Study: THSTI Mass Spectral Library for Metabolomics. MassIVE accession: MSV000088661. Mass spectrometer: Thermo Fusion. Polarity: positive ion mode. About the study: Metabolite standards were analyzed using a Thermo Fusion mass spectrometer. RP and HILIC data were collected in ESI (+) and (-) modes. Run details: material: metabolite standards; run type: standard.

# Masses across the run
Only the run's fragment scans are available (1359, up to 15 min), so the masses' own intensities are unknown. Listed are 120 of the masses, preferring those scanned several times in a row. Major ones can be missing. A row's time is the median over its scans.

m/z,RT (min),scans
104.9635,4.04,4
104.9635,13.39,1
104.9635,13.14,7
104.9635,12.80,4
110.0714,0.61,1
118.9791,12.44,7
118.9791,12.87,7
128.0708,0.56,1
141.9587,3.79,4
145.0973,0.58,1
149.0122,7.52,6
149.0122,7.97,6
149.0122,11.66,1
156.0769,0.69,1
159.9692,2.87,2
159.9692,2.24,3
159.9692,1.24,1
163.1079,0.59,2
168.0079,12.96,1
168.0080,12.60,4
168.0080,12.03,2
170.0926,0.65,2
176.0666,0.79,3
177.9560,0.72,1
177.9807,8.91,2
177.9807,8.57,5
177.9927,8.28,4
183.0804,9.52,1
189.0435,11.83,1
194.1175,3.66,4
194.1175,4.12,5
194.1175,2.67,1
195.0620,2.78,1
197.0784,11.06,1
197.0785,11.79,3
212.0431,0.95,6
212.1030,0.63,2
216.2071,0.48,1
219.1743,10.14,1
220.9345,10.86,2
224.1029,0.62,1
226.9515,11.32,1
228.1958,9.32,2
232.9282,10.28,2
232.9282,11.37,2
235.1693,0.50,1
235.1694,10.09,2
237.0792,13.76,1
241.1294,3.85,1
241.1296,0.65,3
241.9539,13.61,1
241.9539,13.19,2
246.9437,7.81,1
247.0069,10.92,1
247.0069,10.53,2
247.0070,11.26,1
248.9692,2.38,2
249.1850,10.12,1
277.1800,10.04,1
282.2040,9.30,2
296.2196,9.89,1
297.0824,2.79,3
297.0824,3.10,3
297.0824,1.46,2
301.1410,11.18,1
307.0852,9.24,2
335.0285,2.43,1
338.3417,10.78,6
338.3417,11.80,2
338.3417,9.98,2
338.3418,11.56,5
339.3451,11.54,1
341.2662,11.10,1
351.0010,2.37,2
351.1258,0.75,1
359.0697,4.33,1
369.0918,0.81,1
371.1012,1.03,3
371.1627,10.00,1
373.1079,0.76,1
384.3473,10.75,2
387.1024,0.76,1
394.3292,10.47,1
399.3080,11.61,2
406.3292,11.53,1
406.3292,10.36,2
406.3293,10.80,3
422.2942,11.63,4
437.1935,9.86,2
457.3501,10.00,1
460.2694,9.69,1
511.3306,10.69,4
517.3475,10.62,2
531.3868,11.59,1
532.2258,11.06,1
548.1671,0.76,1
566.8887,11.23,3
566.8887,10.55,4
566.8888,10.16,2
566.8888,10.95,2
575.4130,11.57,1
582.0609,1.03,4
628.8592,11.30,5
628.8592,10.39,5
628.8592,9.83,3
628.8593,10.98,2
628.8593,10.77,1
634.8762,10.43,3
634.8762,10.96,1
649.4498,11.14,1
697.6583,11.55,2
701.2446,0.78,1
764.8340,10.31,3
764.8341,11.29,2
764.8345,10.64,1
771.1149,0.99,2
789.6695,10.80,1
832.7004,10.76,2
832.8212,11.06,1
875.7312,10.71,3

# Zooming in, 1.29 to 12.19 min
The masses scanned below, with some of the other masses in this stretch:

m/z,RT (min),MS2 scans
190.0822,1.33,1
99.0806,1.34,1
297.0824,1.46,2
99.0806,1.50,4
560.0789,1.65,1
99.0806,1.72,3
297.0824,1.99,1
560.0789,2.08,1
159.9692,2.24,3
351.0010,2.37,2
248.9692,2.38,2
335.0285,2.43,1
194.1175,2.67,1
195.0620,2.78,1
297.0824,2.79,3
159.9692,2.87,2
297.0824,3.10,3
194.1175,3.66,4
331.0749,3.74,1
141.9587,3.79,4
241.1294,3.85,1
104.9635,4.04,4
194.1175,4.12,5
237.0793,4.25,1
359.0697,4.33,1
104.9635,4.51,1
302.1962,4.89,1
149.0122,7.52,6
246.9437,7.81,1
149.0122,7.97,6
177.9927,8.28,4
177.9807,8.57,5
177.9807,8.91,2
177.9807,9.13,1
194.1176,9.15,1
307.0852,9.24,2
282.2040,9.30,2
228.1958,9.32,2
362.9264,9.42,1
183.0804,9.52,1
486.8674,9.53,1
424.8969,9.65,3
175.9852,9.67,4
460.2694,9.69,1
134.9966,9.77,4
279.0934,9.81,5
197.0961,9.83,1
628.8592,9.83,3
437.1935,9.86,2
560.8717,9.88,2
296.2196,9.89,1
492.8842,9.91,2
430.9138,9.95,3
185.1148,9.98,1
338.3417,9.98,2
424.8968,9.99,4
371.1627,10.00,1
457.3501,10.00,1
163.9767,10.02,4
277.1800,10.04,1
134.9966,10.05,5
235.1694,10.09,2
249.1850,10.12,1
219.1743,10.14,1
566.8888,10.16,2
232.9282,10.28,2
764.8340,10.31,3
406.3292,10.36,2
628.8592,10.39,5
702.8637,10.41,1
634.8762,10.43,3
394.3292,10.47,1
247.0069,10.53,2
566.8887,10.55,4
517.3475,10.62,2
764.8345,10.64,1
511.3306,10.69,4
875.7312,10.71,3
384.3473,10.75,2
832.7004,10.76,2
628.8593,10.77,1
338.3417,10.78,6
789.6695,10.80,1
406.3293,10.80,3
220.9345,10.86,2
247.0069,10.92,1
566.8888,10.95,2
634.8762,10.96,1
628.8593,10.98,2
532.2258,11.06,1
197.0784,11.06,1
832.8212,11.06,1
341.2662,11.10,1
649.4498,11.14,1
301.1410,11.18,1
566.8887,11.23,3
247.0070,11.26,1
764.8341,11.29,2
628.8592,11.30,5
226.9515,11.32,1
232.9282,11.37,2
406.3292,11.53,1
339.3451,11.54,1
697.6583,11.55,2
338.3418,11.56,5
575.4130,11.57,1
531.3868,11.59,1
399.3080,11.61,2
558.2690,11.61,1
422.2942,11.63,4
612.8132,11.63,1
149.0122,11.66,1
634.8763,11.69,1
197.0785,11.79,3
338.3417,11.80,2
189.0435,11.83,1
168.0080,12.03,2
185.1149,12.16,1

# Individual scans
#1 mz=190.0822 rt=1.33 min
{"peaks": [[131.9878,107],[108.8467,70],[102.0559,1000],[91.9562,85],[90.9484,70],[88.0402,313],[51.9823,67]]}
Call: C6H12N3O4+; most likely C6H11N3O4 as [M+H]+. No structure assigned. Likely class: Carboxylic acids and derivatives.
Peaks:
  88.0402 C3H6NO2+
  102.0559 C4H8NO2+
Candidates for C6H11N3O4 [M+H]+, with the chance of each:
  2-Guanidinopentanedioic acid, NC(N)=NC(CCC(=O)O)C(=O)O: 0.11
  NN=CCN(CC(=O)O)CC(=O)O: 0.03
  none of these: 0.86

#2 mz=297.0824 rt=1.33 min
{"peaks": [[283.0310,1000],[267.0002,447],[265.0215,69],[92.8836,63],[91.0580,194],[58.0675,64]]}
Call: Reads as iron adduct ion (FeC10H25O4S+).

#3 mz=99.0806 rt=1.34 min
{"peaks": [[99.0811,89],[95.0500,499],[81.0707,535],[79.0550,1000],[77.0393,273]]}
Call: C6H11O+; most likely C6H10O as [M+H]+. No structure assigned.

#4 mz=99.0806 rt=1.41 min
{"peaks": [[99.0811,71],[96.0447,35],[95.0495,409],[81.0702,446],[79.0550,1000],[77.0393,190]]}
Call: C6H11O+; most likely C6H10O as [M+H]+. No structure assigned.

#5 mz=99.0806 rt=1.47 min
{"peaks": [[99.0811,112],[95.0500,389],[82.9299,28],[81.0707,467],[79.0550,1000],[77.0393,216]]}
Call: C6H11O+; most likely C6H10O as [M+H]+. No structure assigned.

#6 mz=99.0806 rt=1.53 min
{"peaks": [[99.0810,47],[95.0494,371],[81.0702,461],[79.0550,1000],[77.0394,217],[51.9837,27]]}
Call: C6H11O+; most likely C6H10O as [M+H]+. No structure assigned.

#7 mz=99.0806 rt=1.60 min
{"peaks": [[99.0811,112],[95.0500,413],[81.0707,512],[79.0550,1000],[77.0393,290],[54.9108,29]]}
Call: C6H11O+; most likely C6H10O as [M+H]+. No structure assigned.

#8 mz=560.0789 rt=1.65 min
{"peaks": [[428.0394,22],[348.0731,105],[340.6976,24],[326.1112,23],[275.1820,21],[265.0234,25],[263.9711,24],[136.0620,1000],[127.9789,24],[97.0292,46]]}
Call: Adenosine 5'-diphosphoribose, Nc1ncnc2c1ncn2C1OC(COP(=O)(O)OP(=O)(O)OCC(O)C(O)C(O)C=O)C(O)C1O or a close isomer (C15H23N5O14P2, [M+H]+).
Peaks:
  97.0292 C5H5O2+
  136.0620 C5H6N5+
  348.0731 C8H20N3O8P2+
Candidates for C15H23N5O14P2 [M+H]+, with the chance of each:
  Adenosine 5'-diphosphoribose, Nc1ncnc2c1ncn2C1OC(COP(=O)(O)OP(=O)(O)OCC2OC(O)C(O)C2O)C(O)C1O: 0.13
  none of these: 0.87

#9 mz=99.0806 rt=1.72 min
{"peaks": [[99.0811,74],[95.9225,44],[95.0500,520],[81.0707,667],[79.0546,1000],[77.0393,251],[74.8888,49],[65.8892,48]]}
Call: C6H11O+; most likely C6H10O as [M+H]+. No structure assigned.

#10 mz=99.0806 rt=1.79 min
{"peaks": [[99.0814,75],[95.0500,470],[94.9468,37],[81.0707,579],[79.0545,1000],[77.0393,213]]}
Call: C6H11O+; most likely C6H10O as [M+H]+. No structure assigned.

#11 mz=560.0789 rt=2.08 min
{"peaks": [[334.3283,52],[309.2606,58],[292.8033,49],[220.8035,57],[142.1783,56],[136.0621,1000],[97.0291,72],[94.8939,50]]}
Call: C15H24N5O14P2+; most likely C15H23N5O14P2 as [M+H]+. No structure assigned.
Peaks:
  97.0291 C5H5O2+
  136.0621 C5H6N5+
Candidates for C15H23N5O14P2 [M+H]+, with the chance of each:
  Nc1ncnc2c1ncn2C1OC(COP(=O)(OCC(O)C(O)C(O)C=O)OP(=O)(O)O)C(O)C1O: 0.17
  Adenosine 5'-diphosphoribose, Nc1ncnc2c1ncn2C1OC(COP(=O)(O)OP(=O)(O)OCC2OC(O)C(O)C2O)C(O)C1O: 0.16
  1-(5-phospho-ribosyl)-5'-AMP, N=c1c2ncn(C3OC(COP(=O)(O)O)C(O)C3O)c2ncn1C1OC(COP(=O)(O)O)C(O)C1O: 0.05
  none of these: 0.62

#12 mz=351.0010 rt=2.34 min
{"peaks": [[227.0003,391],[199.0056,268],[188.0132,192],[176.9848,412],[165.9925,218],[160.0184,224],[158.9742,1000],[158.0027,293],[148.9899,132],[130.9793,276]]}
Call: Ranked ion formulas (unconfirmed): C9H14NaO9P2+, score 0.12.

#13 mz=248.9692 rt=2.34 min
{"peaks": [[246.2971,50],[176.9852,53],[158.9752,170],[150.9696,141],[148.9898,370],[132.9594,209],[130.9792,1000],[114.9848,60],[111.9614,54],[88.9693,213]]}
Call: Reads as inorganic or metal-containing ion.

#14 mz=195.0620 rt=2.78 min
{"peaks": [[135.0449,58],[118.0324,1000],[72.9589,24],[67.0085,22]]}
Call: C6H15N2OS2+; most likely C6H14N2OS2 as [M+H]+. No structure assigned.
Peaks:
  118.0324 C4H8NOS+

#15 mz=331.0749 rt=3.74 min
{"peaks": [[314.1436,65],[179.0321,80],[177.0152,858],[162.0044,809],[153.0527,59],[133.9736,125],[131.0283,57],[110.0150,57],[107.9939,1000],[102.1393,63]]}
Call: Ranked ion formulas (unconfirmed): C10H16N2NaO9+, score 0.38.

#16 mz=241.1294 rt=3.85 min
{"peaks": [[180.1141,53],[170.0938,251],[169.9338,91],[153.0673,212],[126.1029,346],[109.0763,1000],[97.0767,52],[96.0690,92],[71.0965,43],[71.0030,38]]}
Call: Level 2: Anserine | C10H16N4O3 | [M+H]+ | Cn1cncc1CC(N=C(O)CCN)C(=O)O.
Peaks:
  97.0767 C5H9N2+ (piece *Cc1cncn1C)
  109.0763 C6H9N2+
  126.1029 C6H12N3+
  170.0938 C7H12N3O2+
  180.1141 C9H14N3O+

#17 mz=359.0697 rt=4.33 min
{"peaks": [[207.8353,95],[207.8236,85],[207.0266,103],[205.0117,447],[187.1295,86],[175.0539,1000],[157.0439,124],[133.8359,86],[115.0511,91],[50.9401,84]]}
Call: Ranked ion formulas (unconfirmed): C17H15N2O5S+, score 0.70. Top candidate: [M+H]+ of C17H14N2O5S. Assuming C17H15N2O5S+: fragments: 157.0439 C6H9N2OS+, 115.0511 C4H7N2O2+.

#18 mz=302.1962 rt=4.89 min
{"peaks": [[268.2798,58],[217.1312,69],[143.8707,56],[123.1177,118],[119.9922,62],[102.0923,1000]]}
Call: Ion formula C15H28NO5+; adduct and structure open.
Peaks:
  102.0923 C5H12NO+
  119.9922 C2H2NO5+
  123.1177 C9H15+

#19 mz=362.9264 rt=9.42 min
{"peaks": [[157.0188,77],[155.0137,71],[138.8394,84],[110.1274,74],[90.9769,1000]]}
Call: Reads as salt cluster ion.

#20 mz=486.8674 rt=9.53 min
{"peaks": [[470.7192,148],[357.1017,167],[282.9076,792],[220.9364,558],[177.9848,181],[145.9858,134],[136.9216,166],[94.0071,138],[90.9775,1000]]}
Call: Reads as inorganic or metal-containing ion.

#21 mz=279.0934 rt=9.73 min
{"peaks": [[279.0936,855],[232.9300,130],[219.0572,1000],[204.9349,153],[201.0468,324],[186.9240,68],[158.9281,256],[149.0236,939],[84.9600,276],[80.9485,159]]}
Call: Ion formula C18H16OP+; adduct and structure open. Some main peaks are unassigned, so the spectrum may be mixed.

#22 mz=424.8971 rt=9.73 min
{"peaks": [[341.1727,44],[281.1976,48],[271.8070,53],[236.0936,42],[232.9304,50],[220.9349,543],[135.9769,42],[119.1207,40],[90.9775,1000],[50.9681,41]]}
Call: Reads as inorganic or metal-containing ion. A better scan would help confirm this.

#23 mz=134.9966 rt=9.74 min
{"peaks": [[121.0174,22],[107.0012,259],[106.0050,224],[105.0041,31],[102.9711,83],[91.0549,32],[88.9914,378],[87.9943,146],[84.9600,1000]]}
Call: Reads as calcium adduct ion (CaC2H7O4+).

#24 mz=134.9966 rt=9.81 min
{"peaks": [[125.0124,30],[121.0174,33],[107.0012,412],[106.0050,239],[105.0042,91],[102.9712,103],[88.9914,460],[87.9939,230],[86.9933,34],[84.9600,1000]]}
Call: Reads as calcium adduct ion (CaC2H7O4+).

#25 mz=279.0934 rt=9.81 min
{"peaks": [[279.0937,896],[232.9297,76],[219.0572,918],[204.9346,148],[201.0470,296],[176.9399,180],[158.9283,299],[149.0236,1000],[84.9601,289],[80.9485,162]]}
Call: Ion formula C18H16OP+; adduct and structure open. Some main peaks are unassigned, so the spectrum may be mixed.

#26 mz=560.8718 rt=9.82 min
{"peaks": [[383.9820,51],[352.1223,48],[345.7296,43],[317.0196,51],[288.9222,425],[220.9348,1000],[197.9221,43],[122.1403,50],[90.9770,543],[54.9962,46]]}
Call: Reads as inorganic or metal-containing ion.

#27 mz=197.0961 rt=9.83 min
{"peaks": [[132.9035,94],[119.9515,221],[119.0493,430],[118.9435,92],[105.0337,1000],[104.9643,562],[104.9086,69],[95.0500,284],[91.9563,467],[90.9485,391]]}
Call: C14H13O+; most likely C14H12O as [M+H]+. No structure assigned.
Peaks:
  95.0500 C6H7O+
  105.0337 C7H5O+
  119.0493 C8H7O+
Candidates for C14H12O [M+H]+, with the chance of each:
  4-Methylbenzophenone, Cc1ccc(C(=O)c2ccccc2)cc1: 0.07
  (3-methylphenyl)-phenylmethanone, Cc1cccc(C(=O)c2ccccc2)c1: 0.03
  none of these: 0.90

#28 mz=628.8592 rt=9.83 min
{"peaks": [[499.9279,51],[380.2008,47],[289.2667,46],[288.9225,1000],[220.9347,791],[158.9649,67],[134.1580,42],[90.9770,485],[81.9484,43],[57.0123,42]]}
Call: Reads as inorganic or metal-containing ion.

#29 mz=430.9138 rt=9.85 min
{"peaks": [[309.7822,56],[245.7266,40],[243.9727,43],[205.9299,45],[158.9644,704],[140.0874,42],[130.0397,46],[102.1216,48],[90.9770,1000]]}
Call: Reads as salt cluster ion.

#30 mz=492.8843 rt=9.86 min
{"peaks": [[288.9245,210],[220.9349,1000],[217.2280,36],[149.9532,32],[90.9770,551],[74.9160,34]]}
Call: Reads as inorganic or metal-containing ion.

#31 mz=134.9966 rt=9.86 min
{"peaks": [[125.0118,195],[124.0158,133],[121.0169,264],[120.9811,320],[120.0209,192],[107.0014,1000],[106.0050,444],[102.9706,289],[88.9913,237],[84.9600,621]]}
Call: Reads as calcium adduct ion (CaC2H7O4+).

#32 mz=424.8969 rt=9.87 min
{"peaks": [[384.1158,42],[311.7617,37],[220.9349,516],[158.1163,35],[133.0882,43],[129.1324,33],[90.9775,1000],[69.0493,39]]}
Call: Reads as inorganic or metal-containing ion.

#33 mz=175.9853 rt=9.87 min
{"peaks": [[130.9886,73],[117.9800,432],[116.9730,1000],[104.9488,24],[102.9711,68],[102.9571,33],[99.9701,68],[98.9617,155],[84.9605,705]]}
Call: Reads as inorganic or metal-containing ion.

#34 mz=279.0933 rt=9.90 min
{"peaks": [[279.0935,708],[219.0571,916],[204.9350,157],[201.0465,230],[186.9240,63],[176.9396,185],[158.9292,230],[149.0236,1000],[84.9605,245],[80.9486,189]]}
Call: Ion formula C18H16OP+; adduct and structure open. Some main peaks are unassigned, so the spectrum may be mixed.

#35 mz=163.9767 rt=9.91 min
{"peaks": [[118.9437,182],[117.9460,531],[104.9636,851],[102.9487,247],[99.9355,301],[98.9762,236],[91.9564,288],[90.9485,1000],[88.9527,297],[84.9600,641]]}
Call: Reads as inorganic or metal-containing ion.

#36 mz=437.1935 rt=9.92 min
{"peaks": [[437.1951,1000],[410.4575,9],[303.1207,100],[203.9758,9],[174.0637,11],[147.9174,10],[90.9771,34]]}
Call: Ion formula probably C24H30NaO6+.
Peaks:
  303.1207 C15H20NaO5+
  437.1951 precursor

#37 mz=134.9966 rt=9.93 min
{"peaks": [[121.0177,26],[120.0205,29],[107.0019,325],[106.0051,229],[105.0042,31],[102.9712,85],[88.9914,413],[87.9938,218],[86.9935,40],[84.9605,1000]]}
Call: Reads as calcium adduct ion (CaC2H7O4+).

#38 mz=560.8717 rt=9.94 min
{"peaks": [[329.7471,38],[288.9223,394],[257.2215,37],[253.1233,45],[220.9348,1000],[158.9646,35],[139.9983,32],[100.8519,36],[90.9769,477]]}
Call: Reads as inorganic or metal-containing ion.

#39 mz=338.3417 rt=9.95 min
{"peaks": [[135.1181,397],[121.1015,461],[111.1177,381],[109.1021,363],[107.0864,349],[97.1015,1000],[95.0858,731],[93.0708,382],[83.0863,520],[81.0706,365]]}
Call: C22H44NO+; most likely C22H43NO as [M+H]+. No structure assigned. Likely class: Fatty Acyls.
Peaks:
  81.0706 C6H9+
  83.0863 C6H11+
  93.0708 C7H9+
  95.0858 C7H11+
  97.1015 C7H13+
  107.0864 C8H11+
  109.1021 C8H13+
  111.1177 C8H15+
  121.1015 C9H13+
  135.1181 C10H15+

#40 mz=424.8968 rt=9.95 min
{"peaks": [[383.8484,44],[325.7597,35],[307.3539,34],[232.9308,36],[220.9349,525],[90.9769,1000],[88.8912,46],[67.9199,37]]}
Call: Reads as inorganic or metal-containing ion. A better scan would help confirm this.

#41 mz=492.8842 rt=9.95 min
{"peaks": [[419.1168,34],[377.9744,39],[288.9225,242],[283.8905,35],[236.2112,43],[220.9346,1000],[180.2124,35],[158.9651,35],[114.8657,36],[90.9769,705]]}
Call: Reads as inorganic or metal-containing ion.

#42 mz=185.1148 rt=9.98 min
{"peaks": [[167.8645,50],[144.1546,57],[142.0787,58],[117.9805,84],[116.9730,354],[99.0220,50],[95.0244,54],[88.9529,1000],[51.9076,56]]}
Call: Reads as inorganic or metal-containing ion.

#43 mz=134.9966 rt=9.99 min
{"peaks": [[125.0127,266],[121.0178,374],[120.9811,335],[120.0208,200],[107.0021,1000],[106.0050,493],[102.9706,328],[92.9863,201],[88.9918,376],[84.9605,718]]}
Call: Reads as calcium adduct ion (CaC2H7O4+).

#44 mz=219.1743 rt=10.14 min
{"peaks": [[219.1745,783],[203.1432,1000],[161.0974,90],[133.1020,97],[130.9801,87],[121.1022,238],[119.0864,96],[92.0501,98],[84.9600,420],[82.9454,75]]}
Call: Ion formula C15H23O+; adduct and structure open.
Peaks:
  119.0864 C9H11+
  121.1022 C9H13+
  133.1020 C10H13+
  161.0974 C11H13O+
  203.1432 C14H19O+
  219.1745 precursor

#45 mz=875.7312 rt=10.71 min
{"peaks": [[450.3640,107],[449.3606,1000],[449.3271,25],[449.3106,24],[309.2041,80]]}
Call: Ion formula C52H100NaO8+; adduct and structure open.
Peaks:
  309.2041 C16H30NaO4+
  449.3606 C26H50NaO4+

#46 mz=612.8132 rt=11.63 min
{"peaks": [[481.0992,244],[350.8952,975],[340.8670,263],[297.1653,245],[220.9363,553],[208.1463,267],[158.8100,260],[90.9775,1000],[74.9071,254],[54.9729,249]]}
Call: Reads as inorganic or metal-containing ion.

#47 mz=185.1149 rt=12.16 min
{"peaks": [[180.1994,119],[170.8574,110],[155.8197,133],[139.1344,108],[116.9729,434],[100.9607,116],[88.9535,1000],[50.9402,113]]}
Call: Reads as inorganic or metal-containing ion. A better scan would help confirm this.

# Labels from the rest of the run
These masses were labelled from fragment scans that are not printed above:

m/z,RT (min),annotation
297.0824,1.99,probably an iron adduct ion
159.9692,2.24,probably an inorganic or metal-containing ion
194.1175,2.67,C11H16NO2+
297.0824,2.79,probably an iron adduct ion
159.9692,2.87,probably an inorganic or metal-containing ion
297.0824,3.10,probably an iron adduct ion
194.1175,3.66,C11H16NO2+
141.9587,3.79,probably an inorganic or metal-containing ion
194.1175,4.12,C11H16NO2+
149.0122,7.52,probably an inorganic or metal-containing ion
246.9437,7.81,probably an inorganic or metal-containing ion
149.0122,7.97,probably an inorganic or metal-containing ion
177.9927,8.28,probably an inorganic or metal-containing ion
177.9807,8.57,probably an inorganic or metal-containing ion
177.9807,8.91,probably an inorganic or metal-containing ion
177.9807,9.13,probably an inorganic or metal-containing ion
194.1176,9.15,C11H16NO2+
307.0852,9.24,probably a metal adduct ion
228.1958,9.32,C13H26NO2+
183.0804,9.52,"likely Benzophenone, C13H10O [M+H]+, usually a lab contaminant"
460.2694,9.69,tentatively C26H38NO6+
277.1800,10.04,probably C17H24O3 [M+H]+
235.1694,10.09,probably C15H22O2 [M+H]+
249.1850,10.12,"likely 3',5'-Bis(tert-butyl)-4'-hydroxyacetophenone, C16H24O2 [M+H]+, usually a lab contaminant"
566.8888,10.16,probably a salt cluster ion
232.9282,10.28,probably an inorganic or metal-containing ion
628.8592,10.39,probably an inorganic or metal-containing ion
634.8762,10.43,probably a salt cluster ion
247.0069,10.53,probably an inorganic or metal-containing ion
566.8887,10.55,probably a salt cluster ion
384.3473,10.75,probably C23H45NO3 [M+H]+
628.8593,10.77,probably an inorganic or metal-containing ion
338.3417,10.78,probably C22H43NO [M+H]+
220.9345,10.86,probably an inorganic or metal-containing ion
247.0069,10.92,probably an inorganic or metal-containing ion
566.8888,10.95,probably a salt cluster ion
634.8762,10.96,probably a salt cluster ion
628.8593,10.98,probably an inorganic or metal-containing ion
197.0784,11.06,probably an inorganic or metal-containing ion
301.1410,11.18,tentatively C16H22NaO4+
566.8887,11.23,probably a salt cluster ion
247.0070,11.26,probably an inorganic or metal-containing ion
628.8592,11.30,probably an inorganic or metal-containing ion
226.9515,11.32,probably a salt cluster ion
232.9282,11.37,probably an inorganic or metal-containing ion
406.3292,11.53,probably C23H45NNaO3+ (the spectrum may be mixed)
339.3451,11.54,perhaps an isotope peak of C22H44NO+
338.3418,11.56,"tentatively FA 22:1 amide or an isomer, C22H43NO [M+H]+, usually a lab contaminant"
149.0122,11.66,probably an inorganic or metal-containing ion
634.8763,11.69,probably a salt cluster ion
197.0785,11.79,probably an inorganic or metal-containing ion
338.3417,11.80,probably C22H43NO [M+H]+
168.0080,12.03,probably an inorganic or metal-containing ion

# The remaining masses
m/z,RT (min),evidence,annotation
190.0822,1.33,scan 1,probably C6H11N3O4 [M+H]+
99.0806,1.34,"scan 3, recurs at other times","probably C6H10O [M+H]+ (perhaps background, or a peak's tail)"
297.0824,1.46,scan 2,probably an iron adduct ion
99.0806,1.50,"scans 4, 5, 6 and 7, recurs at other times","probably C6H10O [M+H]+ (perhaps background, or a peak's tail)"
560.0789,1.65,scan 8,"Adenosine 5'-diphosphoribose or an isomer, C15H23N5O14P2 [M+H]+"
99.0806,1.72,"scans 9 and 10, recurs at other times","probably C6H10O [M+H]+ (perhaps background, or a peak's tail)"
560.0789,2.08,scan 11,probably C15H23N5O14P2 [M+H]+
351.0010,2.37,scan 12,unknown
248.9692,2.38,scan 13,probably an inorganic or metal-containing ion
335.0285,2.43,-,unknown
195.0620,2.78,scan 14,probably C6H14N2OS2 [M+H]+
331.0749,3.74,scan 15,unknown
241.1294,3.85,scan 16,"putatively Anserine, C10H16N4O3 [M+H]+"
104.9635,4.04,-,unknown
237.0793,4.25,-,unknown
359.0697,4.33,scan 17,unknown
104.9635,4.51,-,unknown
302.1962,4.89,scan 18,C15H28NO5+
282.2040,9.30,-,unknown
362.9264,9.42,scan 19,probably a salt cluster ion
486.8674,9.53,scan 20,probably an inorganic or metal-containing ion
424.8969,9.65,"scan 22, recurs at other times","probably an inorganic or metal-containing ion (perhaps background, or a peak's tail)"
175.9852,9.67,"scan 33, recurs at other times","probably an inorganic or metal-containing ion (perhaps background, or a peak's tail)"
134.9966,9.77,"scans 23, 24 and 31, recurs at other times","probably a calcium adduct ion (perhaps background, or a peak's tail)"
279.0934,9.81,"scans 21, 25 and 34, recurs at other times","probably C18H16OP+ (the spectrum may be mixed) (perhaps background, or a peak's tail)"
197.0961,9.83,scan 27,probably C14H12O [M+H]+
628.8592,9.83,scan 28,probably an inorganic or metal-containing ion
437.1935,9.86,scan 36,tentatively C24H30NaO6+
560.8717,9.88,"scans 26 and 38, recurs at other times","probably an inorganic or metal-containing ion (perhaps background, or a peak's tail)"
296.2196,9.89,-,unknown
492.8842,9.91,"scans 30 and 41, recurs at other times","probably an inorganic or metal-containing ion (perhaps background, or a peak's tail)"
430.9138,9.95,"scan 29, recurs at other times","probably a salt cluster ion (perhaps background, or a peak's tail)"
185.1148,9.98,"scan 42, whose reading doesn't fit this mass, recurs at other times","unknown (perhaps background, or a peak's tail)"
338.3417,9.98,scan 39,probably C22H43NO [M+H]+
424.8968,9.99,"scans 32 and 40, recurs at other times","probably an inorganic or metal-containing ion (perhaps background, or a peak's tail)"
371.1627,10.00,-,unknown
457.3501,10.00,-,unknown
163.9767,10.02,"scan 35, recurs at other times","probably an inorganic or metal-containing ion (perhaps background, or a peak's tail)"
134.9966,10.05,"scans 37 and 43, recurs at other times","probably a calcium adduct ion (perhaps background, or a peak's tail)"
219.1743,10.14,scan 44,C15H23O+
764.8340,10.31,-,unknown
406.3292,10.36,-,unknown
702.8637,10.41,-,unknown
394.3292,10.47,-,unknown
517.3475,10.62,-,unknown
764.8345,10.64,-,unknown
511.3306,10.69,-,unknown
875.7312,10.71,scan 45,C52H100NaO8+
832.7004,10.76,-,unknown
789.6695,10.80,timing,probably [2M+Na]+ of the molecule that gives 384.3473 (C23H45NO3)
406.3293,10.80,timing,probably [M+Na]+ of the molecule that gives 384.3473 (C23H45NO3)
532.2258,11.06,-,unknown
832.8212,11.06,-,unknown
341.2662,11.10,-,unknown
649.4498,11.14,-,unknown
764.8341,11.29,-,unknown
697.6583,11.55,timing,"probably [2M+Na]+ of the molecule that gives 338.3418 (tentatively FA 22:1 amide or an isomer), usually a lab contaminant"
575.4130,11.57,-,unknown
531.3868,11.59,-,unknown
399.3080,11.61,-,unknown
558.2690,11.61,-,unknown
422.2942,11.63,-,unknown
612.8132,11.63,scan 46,probably an inorganic or metal-containing ion
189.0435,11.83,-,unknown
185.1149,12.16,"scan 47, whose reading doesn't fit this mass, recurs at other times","unknown (perhaps background, or a peak's tail)"

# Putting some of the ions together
- At 10.75 min, 3 masses probably come from one molecule, C23H45NO3: 384.3473 [M+H]+, 406.3293 [M+Na]+ and 789.6695 [2M+Na]+.
- At 11.56 min, 2 masses probably come from one molecule, tentatively FA 22:1 amide or an isomer (C22H43NO), usually a lab contaminant: 338.3418 [M+H]+ and 697.6583 [2M+Na]+.